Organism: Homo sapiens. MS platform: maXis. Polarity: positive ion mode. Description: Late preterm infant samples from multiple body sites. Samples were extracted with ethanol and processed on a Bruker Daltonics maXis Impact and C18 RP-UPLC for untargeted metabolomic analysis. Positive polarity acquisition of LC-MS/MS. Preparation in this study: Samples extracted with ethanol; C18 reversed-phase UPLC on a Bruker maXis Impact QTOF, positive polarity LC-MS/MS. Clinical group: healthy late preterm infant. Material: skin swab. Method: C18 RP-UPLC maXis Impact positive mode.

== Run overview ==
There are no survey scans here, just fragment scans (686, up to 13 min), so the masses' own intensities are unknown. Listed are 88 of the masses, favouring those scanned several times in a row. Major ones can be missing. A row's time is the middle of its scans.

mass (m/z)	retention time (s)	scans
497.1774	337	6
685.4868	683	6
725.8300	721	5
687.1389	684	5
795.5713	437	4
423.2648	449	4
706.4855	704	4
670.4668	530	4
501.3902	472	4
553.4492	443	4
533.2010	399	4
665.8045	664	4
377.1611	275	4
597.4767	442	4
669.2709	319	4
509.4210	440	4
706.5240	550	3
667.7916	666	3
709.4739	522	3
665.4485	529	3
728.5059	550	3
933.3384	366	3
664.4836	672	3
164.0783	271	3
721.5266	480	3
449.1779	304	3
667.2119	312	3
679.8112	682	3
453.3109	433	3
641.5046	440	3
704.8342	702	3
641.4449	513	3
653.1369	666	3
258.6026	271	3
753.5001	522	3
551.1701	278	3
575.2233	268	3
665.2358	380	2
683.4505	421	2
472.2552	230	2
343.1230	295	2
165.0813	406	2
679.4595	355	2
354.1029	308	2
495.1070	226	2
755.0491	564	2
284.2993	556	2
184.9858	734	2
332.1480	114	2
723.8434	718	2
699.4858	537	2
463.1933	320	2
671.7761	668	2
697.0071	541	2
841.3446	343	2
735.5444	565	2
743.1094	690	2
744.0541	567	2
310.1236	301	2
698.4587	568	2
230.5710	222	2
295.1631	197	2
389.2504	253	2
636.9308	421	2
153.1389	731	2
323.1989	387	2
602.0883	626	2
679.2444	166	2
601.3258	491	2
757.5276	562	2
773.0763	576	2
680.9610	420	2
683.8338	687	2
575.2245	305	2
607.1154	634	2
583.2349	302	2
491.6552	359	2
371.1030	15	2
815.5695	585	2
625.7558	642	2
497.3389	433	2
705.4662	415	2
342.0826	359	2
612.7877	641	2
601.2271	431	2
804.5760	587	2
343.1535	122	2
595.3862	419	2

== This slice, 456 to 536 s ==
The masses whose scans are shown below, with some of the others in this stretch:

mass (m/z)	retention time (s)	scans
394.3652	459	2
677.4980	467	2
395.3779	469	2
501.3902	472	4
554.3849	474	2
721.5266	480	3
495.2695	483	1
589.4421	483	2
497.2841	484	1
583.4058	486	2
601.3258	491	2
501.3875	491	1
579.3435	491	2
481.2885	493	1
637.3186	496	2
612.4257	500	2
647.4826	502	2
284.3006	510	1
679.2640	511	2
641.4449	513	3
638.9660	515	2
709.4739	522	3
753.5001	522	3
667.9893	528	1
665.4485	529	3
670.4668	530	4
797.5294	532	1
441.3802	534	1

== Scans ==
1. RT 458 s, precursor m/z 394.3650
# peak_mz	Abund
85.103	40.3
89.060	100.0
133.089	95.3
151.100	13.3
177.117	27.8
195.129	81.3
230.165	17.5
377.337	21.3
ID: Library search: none. Formula: undetermined. Precursor loses NH3 to 377.337. Small ions: 89.060 C4H9O2+, 85.103 C6H13+. Often a marker: 89.060 (polyethylene glycol unit); isomers are possible.

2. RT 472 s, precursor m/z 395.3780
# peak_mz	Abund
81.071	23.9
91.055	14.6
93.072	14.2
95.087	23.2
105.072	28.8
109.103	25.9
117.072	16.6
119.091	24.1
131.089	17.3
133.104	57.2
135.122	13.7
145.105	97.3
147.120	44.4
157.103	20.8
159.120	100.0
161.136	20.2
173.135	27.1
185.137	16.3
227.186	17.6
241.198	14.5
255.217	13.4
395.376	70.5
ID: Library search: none. Formula: undetermined. Small ions: 109.103 C8H13+, 95.087 C7H11+, 81.071 C6H9+.

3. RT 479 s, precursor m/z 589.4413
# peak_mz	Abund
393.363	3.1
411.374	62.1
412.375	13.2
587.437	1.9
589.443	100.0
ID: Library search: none. Candidate ion formulas, none certain: C31H61N2O8+, score 0.11.

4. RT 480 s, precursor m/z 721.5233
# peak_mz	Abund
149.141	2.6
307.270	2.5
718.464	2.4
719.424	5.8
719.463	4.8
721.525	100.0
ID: Tentative composition C40H74NaO9+. Another ion of the same compound would help confirm this.

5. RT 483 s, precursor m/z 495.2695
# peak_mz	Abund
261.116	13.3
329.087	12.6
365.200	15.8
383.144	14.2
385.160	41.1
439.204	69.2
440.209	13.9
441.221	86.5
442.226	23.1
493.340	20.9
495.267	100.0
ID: Tentative composition C30H40O4P+. A better scan would help confirm this. (p = 0.79).
Assigned peaks: 495.267 C30H40O4P+ precursor; 441.221 C26H34O4P+ (C4H6 lost); 439.204 C26H32O4P+ (C4H8 lost); 385.160 C22H26O4P+ (C8H14 lost); 383.144 C22H24O4P+ (C8H16 lost)
Candidates for C30H39O4P [M+H]+, with the chance of each: 29% tris(4-tert-butylphenyl) phosphate, CC(C)(C)c1ccc(OP(=O)(Oc2ccc(C(C)(C)C)cc2)Oc2ccc(C(C)(C)C)cc2)cc1; 9% tris[4-(2-methylpropyl)phenyl] phosphate, CC(C)Cc1ccc(OP(=O)(Oc2ccc(CC(C)C)cc2)Oc2ccc(CC(C)C)cc2)cc1; 62% not listed

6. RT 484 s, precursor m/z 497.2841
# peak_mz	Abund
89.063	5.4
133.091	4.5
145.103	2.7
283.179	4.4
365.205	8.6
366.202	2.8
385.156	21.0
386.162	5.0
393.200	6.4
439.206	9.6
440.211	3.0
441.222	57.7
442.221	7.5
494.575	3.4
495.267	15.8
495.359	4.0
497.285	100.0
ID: C28H43NaO4P+; most likely C28H43O4P as [M+Na]+. No structure assigned. Another ion of the same compound would help confirm this. (p = 0.84).
Assigned peaks: 497.285 C28H43NaO4P+ precursor; 441.222 C24H35NaO4P+ (C4H8 lost); 439.206 C24H33NaO4P+ (C4H10 lost); 385.156 C20H27NaO4P+ (C8H16 lost); 145.103 C11H13+

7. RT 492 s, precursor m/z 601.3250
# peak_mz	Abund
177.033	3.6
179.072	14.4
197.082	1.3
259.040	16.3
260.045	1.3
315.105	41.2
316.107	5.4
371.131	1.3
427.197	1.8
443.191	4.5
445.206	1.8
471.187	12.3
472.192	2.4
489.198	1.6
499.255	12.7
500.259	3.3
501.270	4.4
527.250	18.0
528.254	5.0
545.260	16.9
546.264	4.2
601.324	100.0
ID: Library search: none. Candidate ion formulas, none certain: C30H49O12+, score 0.13. Precursor loses C4H8 to 545.260.

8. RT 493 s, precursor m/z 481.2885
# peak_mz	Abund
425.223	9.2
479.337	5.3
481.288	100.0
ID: Tentative composition C32H37N2O2+. A better scan would help confirm this. (p = 0.71).
Assigned peaks: 481.288 C32H37N2O2+ precursor; 425.223 C28H29N2O2+ (C4H8 lost)
Candidates for C32H36N2O2 [M+H]+, with the chance of each: 6% 4-[4-(4-butoxyanilino)phenyl]-N-(4-butoxyphenyl)aniline, CCCCOc1ccc(Nc2ccc(-c3ccc(Nc4ccc(OCCCC)cc4)cc3)cc2)cc1; 5% CCCCn1c2cc3c(=O)c4c(C)cc(C)cc4n(CCCC)c3cc2c(=O)c2c(C)cc(C)cc21; 3% 2,5,9-tributyl-12H-quinolino[2,3-b]acridine-7,14-dione, CCCCc1ccc2[nH]c3cc4c(=O)c5cc(CCCC)ccc5n(CCCC)c4cc3c(=O)c2c1; 86% not listed

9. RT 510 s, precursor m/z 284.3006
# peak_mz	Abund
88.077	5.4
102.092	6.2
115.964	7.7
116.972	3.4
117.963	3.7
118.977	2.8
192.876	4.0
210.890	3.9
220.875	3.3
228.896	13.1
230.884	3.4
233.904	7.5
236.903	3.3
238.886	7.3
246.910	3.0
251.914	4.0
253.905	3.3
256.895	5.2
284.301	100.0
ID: Likely inorganic or metal-containing ion. A better scan would help confirm this. (p = 0.77)

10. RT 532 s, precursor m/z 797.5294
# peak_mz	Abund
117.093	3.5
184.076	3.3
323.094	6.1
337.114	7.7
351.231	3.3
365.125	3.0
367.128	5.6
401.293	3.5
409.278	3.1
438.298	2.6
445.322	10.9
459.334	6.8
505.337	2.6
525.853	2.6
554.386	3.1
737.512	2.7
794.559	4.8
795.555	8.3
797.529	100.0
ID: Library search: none. Formula: undetermined. Precursor loses C2H4O2 to 737.512. Small ions: 117.093 C6H13O2+.

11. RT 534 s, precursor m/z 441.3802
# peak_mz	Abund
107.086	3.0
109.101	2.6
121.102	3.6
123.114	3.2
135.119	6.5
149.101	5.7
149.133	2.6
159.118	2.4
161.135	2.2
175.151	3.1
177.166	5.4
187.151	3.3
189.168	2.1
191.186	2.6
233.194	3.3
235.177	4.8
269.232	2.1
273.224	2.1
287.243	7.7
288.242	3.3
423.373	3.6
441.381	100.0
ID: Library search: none. Formula: undetermined. Precursor loses H2O to 423.373. Small ions: 149.133 C11H17+, 121.102 C9H13+.

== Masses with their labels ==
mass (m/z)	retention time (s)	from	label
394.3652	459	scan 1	unknown
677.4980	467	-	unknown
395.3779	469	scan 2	unknown
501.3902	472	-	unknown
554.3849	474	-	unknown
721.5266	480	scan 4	tentatively C40H74NaO9+
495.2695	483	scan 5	tentatively C30H40O4P+
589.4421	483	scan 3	unknown
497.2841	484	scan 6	probably C28H43O4P [M+Na]+
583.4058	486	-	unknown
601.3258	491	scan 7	unknown
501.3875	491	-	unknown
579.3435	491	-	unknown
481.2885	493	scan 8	tentatively C32H37N2O2+
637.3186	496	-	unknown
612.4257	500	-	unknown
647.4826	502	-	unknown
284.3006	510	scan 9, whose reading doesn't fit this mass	unknown
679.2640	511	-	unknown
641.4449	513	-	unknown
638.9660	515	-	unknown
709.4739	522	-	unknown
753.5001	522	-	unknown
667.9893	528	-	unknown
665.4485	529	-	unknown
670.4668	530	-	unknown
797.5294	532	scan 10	unknown
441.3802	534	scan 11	unknown